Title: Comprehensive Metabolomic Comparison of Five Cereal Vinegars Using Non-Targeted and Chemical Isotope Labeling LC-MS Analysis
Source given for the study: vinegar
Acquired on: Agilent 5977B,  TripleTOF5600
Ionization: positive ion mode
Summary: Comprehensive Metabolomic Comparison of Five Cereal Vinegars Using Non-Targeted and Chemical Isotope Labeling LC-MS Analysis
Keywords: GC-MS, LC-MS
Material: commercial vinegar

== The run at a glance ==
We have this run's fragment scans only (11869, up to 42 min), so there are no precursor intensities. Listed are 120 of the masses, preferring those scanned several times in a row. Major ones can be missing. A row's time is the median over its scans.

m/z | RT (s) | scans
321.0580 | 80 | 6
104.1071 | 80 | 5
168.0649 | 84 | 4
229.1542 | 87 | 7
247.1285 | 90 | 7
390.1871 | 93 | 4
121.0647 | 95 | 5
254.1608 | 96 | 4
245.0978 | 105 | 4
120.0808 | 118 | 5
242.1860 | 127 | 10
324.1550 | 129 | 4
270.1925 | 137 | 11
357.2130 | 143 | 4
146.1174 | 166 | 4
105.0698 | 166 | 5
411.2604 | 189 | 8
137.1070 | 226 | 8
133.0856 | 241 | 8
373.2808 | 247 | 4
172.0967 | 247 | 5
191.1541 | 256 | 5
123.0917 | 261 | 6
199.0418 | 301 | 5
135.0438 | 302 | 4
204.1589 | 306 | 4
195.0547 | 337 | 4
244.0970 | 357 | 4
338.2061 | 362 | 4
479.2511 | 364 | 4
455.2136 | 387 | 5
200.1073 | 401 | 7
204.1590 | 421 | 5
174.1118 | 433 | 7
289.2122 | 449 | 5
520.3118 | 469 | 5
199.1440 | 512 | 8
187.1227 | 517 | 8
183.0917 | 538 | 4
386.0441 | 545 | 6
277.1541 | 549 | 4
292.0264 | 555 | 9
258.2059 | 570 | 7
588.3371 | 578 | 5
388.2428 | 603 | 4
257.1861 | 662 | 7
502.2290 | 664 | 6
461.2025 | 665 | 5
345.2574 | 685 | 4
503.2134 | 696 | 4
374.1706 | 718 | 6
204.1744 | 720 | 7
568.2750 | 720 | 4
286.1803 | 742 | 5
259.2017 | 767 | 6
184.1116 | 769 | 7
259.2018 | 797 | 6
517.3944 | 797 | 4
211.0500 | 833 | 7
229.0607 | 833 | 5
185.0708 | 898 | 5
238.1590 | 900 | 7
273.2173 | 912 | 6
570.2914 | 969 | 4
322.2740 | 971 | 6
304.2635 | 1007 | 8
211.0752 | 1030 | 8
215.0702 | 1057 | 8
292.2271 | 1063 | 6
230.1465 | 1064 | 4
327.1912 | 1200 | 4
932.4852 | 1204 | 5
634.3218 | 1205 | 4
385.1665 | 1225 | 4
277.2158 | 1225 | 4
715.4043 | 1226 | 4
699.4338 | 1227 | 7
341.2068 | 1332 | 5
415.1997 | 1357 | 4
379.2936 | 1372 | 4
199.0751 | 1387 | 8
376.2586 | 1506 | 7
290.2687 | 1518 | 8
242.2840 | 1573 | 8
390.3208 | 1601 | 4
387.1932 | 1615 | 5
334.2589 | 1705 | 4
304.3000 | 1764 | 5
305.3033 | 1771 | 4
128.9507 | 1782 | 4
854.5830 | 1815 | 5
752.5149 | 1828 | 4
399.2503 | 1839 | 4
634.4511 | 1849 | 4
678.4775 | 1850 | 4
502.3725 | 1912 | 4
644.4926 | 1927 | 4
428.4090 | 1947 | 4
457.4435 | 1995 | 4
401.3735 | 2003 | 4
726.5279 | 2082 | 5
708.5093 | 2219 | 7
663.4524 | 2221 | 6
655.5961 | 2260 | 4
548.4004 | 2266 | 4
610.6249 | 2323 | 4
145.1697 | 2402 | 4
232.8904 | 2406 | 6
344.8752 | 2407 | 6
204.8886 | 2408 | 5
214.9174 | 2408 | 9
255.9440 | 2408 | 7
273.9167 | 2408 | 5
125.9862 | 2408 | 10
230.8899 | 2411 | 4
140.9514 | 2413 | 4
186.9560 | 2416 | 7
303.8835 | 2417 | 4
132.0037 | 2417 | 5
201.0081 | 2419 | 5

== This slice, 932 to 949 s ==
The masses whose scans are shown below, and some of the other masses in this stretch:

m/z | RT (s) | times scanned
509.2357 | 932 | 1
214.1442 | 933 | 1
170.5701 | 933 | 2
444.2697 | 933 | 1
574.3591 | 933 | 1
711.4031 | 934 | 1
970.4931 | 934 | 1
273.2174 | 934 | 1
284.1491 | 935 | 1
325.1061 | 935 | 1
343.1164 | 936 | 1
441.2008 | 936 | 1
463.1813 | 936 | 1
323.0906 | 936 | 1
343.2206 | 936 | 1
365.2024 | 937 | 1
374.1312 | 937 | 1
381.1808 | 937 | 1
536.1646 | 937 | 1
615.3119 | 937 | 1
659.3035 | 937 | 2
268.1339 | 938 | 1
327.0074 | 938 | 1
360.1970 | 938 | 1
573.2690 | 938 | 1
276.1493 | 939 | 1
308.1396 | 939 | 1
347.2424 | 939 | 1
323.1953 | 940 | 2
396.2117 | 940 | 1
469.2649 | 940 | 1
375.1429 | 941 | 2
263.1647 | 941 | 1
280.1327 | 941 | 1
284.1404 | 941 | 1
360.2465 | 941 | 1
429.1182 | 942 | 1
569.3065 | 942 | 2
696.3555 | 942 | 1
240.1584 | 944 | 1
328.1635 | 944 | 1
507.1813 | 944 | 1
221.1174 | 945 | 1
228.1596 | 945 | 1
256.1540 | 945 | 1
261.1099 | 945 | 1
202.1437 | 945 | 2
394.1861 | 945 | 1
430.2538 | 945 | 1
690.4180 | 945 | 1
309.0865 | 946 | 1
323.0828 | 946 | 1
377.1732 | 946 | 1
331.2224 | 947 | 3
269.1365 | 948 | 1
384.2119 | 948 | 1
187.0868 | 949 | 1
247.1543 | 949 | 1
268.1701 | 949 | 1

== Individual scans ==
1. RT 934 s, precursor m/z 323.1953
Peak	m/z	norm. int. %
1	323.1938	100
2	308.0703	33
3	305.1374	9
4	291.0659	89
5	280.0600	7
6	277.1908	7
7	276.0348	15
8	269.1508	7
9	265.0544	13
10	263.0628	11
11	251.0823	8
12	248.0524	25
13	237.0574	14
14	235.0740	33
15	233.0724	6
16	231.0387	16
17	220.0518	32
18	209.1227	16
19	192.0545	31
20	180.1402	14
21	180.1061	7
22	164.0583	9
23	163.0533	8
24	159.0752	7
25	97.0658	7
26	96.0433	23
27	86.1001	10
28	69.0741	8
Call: Ion formula probably C17H27N2O4+. Another ion of the same compound would help confirm this. Some main peaks are unassigned, so the spectrum may be mixed.

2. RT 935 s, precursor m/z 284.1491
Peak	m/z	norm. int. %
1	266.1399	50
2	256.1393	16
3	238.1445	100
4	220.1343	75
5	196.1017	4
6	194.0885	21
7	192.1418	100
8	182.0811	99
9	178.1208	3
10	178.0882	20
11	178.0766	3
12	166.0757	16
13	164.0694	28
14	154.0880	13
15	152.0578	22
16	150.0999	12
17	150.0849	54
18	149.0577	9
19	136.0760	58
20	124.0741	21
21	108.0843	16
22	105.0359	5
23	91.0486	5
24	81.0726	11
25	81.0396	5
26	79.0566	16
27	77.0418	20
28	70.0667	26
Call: Mass differences fit H2O to 266.1399, CH2O2 to 238.1445, CH2O2 + H2O to 220.1343. No confident formula. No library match.

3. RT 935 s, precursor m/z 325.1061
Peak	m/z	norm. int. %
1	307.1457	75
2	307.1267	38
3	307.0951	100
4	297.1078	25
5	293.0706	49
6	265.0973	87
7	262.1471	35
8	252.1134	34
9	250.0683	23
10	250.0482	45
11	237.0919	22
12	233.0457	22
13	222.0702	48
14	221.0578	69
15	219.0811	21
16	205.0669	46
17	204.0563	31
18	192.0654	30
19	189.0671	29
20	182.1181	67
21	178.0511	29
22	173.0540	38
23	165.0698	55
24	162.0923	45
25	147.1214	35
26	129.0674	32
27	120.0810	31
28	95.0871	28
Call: Mass differences fit H2O to 307.0951. Fragments with one fitting formula: 120.0810 C8H10N+. Possible markers: 120.0810 (phenylalanine immonium). No confident formula. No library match.

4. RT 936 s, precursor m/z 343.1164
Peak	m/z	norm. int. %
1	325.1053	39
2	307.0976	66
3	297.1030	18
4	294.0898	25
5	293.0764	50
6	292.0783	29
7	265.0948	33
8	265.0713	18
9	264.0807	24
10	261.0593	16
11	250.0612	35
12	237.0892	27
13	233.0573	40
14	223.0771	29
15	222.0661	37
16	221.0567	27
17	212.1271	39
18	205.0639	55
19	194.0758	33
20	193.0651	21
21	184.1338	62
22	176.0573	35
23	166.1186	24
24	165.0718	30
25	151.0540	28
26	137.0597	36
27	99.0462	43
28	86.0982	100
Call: Mass differences fit H2O to 325.1053, 2 H2O to 307.0976, C6H6 to 265.0713. No confident formula. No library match.

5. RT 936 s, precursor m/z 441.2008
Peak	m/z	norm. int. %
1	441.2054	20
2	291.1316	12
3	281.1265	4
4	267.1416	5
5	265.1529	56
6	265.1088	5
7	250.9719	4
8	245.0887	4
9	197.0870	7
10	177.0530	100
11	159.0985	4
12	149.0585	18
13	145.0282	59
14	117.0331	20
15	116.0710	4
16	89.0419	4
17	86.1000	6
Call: [M+H]+ of C24H28N2O6, probably Diferuloyl putrescine, COc1cc(C=CC(=O)NCCCCNC(=O)C=Cc2ccc(O)c(OC)c2)ccc1O.

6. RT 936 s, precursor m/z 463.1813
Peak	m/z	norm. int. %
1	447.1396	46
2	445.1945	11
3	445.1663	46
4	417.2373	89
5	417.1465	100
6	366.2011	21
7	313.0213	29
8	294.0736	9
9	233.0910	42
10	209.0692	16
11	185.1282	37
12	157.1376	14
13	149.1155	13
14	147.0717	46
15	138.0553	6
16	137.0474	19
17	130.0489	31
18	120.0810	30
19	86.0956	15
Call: Elutes with scan 5, and the two masses fit one molecule, C24H28N2O6, as [M+H]+ there and [M+Na]+ here. Without that clue: Fragments with one fitting formula: 120.0810 C8H10N+, 86.0956 C5H12N+. Possible markers: 120.0810 (phenylalanine immonium), 86.0956 (leucine or isoleucine immonium). No confident formula. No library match.

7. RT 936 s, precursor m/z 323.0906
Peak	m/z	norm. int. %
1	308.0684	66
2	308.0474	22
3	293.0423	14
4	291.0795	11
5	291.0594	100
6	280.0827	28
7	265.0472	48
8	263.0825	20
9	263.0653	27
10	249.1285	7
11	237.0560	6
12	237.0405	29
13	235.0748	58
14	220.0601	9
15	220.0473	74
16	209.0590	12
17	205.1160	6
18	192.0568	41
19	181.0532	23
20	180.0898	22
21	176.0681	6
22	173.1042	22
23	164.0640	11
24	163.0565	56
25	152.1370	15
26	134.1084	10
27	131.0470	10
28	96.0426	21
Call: Ion formula probably C19H15O5+.

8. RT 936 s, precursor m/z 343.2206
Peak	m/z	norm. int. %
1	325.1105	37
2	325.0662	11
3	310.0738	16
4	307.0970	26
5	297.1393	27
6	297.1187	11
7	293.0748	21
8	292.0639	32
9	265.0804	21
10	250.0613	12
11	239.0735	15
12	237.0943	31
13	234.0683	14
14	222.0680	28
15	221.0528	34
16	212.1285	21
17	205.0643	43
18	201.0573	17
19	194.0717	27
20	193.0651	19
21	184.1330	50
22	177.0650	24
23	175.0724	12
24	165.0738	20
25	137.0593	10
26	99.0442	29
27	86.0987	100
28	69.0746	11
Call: Composition C17H31N2O5+; not identified further. This scan alone may not settle the call. Some main peaks are unassigned, so the spectrum may be mixed.

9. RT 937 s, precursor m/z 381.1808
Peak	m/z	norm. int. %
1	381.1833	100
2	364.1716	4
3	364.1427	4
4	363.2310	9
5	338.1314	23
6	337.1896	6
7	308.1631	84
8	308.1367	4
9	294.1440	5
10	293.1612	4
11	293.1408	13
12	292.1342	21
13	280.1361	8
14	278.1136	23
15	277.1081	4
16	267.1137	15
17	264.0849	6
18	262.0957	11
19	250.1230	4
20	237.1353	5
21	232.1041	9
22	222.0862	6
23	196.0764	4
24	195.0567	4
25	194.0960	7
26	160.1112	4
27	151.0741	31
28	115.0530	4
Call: Ion C22H25N2O4+, likely [M+H]+ of C22H24N2O4; structure open.
Annotated peaks: m/z 115.0530 C9H7+; m/z 160.1112 C11H14N+; m/z 194.0960 C14H12N+; m/z 195.0567 C12H7N2O+; m/z 196.0764 C13H10NO+; m/z 250.1230 C17H16NO+; m/z 267.1137 C16H15N2O2+; m/z 292.1342 C19H18NO2+ (loss of C3H7NO2); m/z 308.1631 C20H22NO2+ (loss of C2H3NO2); m/z 337.1896 C21H25N2O2+ (loss of CO2); m/z 381.1833 C22H25N2O4+ (precursor)
Chance of each structure for C22H24N2O4 [M+H]+: CCCOc1ccc(C2NC(C(=O)O)Cc3c2[nH]c2ccccc32)cc1OC, p=31%; COc1cc(C2NC(C(=O)O)Cc3c2[nH]c2ccccc32)ccc1OC(C)C, p=14%; CCOc1ccc(C2NC(C(=O)O)Cc3c2[nH]c2ccccc32)c(OCC)c1, p=6%; CCOc1ccc(C2NC(C(=O)O)Cc3c2[nH]c2ccccc32)cc1OCC, p=6%; other, p=43%

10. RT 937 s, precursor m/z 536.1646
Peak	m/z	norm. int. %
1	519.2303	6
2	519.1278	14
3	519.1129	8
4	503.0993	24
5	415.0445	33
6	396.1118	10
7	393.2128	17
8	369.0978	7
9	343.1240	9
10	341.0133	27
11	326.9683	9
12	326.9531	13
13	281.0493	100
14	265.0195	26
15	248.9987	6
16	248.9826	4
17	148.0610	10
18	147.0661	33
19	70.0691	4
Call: Reads as siloxane background ion.

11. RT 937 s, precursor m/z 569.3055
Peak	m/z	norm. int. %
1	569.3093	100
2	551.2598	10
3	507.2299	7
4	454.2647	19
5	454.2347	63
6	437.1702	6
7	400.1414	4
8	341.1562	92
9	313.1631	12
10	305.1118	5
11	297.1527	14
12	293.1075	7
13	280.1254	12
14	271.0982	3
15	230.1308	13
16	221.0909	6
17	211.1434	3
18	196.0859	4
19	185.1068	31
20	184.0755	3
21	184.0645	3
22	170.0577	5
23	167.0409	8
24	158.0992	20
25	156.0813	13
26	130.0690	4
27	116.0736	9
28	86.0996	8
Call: Ion C29H41N6O6+, likely [M+H]+ of C29H40N6O6; structure open. This scan alone may not settle the call.
Annotated peaks: m/z 156.0813 C11H10N+; m/z 185.1068 C12H13N2+; m/z 196.0859 C12H10N3+; m/z 280.1254 C8H18N5O6+; m/z 293.1075 C21H13N2+; m/z 297.1527 C8H21N6O6+; m/z 341.1562 C13H21N6O5+; m/z 437.1702 C24H25N2O6+; m/z 454.2347 C25H32N3O5+; m/z 454.2647 C21H36N5O6+; m/z 569.3093 C29H41N6O6+ (precursor)

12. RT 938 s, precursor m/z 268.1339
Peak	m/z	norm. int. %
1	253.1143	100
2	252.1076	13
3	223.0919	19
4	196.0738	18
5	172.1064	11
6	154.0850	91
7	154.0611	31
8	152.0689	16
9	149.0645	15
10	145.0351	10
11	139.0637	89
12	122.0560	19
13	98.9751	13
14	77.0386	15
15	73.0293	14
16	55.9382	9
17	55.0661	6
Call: Fragments with one fitting formula: 77.0386 C6H5+, 73.0293 C3H5O2+. No confident formula. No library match.

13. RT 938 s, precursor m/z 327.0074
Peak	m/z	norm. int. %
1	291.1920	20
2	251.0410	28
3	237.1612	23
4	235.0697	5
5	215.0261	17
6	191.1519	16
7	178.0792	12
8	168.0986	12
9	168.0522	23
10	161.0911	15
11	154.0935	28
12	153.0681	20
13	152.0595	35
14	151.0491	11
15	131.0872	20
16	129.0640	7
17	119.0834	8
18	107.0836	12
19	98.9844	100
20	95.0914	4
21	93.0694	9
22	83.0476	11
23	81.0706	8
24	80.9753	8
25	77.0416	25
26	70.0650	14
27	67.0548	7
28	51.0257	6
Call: Fragments with one fitting formula: 81.0706 C6H9+, 70.0650 C4H8N+, 67.0548 C5H7+. No confident formula. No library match.

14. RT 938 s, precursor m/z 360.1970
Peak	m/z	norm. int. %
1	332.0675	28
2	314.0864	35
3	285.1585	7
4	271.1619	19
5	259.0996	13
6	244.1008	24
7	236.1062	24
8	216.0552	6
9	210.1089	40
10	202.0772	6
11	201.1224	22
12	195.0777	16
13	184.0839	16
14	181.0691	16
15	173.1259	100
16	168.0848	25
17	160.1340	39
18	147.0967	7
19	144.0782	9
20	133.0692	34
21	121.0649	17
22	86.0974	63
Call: Fragments with one fitting formula: 160.1340 C8H18NO2+, 86.0974 C5H12N+. Possible markers: 86.0974 (leucine or isoleucine immonium). No confident formula. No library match.

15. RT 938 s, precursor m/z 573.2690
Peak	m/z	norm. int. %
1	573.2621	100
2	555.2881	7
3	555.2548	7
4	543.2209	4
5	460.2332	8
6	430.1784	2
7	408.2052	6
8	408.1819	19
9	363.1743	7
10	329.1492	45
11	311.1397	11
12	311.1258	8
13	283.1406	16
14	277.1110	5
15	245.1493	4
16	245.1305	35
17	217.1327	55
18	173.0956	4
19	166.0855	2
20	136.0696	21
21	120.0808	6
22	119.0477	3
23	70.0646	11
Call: Fragments with one fitting formula: 120.0808 C8H10N+, 70.0646 C4H8N+. Possible markers: 70.0646 (proline immonium). No confident formula. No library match.

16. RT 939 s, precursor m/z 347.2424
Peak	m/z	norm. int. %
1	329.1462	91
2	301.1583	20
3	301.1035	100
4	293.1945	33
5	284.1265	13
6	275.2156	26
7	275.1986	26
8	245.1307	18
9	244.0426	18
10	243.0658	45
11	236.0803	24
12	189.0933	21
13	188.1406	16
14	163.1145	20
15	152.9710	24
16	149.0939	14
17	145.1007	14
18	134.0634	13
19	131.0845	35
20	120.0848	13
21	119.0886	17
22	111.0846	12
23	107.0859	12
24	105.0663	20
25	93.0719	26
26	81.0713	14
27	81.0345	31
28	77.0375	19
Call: Fragments with one fitting formula: 107.0859 C8H11+, 81.0345 C5H5O+. No confident formula. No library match.

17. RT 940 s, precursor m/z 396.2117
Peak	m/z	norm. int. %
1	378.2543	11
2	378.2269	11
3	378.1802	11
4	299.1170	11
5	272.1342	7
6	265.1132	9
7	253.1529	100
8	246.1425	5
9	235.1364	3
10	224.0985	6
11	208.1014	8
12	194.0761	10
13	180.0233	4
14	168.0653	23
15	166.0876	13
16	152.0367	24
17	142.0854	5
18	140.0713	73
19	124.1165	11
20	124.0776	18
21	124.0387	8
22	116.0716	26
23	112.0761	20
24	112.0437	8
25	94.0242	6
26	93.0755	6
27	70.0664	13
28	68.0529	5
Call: Fragments with one fitting formula: 166.0876 C9H12NO2+, 116.0716 C5H10NO2+, 70.0664 C4H8N+. No confident formula. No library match.

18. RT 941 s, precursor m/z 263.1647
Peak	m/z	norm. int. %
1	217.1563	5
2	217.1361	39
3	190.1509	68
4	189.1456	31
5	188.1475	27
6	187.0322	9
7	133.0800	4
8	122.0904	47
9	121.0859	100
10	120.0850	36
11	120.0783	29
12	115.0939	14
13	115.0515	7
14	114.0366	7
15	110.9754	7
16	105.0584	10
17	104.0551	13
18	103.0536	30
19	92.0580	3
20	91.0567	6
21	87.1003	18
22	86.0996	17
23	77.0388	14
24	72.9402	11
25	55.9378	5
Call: Fragments with one fitting formula: 77.0388 C6H5+. No confident formula. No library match.

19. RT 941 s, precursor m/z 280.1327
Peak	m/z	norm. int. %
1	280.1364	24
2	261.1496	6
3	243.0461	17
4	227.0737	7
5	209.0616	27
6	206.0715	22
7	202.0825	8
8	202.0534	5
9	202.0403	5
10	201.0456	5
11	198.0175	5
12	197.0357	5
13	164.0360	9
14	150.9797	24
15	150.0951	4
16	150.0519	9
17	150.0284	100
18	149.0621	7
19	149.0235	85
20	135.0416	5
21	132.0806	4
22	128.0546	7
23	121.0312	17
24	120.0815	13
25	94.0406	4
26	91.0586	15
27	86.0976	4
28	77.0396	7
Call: Fragments with one fitting formula: 120.0815 C8H10N+, 77.0396 C6H5+. No confident formula. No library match.

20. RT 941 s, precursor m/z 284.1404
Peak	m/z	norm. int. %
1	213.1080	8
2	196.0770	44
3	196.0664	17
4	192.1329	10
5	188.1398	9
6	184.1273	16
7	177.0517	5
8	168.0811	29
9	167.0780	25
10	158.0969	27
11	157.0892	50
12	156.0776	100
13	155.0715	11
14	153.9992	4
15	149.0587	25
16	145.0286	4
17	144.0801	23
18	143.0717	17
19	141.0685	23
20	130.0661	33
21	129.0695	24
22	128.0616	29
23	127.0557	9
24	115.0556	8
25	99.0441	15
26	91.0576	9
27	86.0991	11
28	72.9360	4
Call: Ion C16H18N3O2+, likely [M+H]+ of C16H17N3O2; structure open. This scan alone may not settle the call.
Annotated peaks: m/z 99.0441 C5H7O2+; m/z 115.0556 C9H7+; m/z 129.0695 C10H9+; m/z 130.0661 C9H8N+; m/z 144.0801 C10H10N+; m/z 145.0286 C9H5O2+; m/z 156.0776 C6H10N3O2+; m/z 158.0969 C11H12N+; m/z 168.0811 C12H10N+; m/z 196.0770 C13H10NO+ (loss of C3H8N2O)
Chance of each structure for C16H17N3O2 [M+H]+: Dazmegrel, Cc1c(Cn2ccnc2)c2ccccc2n1CCC(=O)O, p=20%; CC1c2[nH]c3ccccc3c2CC2C(=O)N(C)CC(=O)N21, p=8%; CN1CC(=O)N2CCc3c([nH]c4ccccc34)C2(C)C1=O, p=6%; other, p=66%

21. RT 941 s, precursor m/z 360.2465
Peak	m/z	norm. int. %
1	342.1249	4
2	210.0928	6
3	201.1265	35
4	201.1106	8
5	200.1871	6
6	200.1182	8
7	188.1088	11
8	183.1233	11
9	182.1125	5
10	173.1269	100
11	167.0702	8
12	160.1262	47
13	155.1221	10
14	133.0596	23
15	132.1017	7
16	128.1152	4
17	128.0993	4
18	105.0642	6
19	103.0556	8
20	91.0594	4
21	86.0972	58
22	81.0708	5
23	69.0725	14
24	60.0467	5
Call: Ion formula probably C17H34N3O5+. Another ion of the same compound would help confirm this.

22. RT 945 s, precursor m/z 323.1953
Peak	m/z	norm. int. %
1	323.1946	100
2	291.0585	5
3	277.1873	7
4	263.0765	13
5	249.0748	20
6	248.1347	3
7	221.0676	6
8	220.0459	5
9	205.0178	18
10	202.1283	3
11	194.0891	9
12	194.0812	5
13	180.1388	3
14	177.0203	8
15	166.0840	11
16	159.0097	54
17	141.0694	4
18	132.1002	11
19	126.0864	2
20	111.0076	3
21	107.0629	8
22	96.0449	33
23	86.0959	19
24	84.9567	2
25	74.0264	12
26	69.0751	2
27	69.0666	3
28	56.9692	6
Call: Fragments with one fitting formula: 111.0076 C5H3O3+, 86.0959 C5H12N+. Possible markers: 86.0959 (leucine or isoleucine immonium). No confident formula. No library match.

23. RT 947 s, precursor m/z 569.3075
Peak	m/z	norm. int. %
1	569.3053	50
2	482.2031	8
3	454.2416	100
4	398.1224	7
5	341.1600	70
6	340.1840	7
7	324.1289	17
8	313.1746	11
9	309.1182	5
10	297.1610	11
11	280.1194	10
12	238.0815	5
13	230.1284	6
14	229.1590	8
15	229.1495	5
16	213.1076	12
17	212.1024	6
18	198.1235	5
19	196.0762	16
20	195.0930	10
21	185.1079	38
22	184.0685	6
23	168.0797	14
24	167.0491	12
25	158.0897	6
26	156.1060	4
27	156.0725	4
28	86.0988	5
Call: Ion C29H41N6O6+, likely [M+H]+ of C29H40N6O6; structure open.
Annotated peaks: m/z 167.0491 C12H7O+; m/z 168.0797 C12H10N+; m/z 185.1079 C12H13N2+; m/z 195.0930 C13H11N2+; m/z 196.0762 C13H10NO+; m/z 198.1235 C9H16N3O2+; m/z 212.1024 C9H14N3O3+; m/z 213.1076 C6H17N2O6+; m/z 229.1590 C16H21O+; m/z 230.1284 C13H16N3O+; m/z 238.0815 C10H12N3O4+; m/z 297.1610 C18H21N2O2+; m/z 309.1182 C13H17N4O5+; m/z 324.1289 C13H18N5O5+; m/z 341.1600 C18H21N4O3+; m/z 454.2416 C24H32N5O4+; m/z 482.2031 C24H28N5O6+ (loss of C5H13N); m/z 569.3053 C29H41N6O6+ (precursor)

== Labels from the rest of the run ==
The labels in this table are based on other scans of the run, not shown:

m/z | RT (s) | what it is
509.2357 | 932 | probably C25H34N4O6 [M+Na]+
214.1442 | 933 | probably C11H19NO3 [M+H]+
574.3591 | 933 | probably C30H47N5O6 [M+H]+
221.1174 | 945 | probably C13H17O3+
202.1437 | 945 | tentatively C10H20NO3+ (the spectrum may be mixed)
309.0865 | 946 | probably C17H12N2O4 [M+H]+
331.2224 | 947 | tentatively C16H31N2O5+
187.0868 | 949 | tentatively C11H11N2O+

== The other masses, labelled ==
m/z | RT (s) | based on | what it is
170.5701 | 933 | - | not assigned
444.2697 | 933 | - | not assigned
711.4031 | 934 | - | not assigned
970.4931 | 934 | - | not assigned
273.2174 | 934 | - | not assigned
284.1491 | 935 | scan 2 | not assigned
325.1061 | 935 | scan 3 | not assigned
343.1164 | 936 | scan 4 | not assigned
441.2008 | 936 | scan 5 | likely Diferuloyl putrescine, C24H28N2O6 [M+H]+
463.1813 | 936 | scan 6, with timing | probably [M+Na]+ of the molecule that gives 441.2008 (likely Diferuloyl putrescine)
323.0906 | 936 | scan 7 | tentatively C19H15O5+
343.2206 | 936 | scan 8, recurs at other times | probably C17H31N2O5+ (the spectrum may be mixed) (perhaps background, or a peak's tail)
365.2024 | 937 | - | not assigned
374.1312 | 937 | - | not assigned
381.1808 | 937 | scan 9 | probably C22H24N2O4 [M+H]+
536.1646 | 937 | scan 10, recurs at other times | probably a siloxane background ion (perhaps background, or a peak's tail)
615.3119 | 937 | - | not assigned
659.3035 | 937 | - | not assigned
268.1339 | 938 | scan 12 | not assigned
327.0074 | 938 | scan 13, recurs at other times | not assigned (perhaps background, or a peak's tail)
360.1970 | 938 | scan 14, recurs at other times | not assigned (perhaps background, or a peak's tail)
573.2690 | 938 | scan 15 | not assigned
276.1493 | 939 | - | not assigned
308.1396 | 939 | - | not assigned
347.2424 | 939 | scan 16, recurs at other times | not assigned (perhaps background, or a peak's tail)
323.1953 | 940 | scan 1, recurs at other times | tentatively C17H27N2O4+ (the spectrum may be mixed) (perhaps background, or a peak's tail)
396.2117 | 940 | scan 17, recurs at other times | not assigned (perhaps background, or a peak's tail)
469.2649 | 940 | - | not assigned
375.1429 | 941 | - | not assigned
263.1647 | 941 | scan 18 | not assigned
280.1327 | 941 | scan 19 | not assigned
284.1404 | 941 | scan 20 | probably C16H17N3O2 [M+H]+
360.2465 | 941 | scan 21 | tentatively C17H34N3O5+
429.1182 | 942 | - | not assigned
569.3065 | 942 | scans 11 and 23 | probably C29H40N6O6 [M+H]+
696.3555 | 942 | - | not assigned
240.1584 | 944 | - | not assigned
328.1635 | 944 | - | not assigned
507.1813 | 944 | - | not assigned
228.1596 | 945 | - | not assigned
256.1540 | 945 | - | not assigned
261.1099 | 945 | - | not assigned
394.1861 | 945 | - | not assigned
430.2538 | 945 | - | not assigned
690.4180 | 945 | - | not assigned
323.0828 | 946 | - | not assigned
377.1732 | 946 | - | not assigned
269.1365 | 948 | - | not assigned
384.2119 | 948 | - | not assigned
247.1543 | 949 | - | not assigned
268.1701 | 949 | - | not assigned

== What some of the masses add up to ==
- At 936 s, 2 masses probably come from one molecule, likely Diferuloyl putrescine (C24H28N2O6): 441.2008 [M+H]+ and 463.1813 [M+Na]+.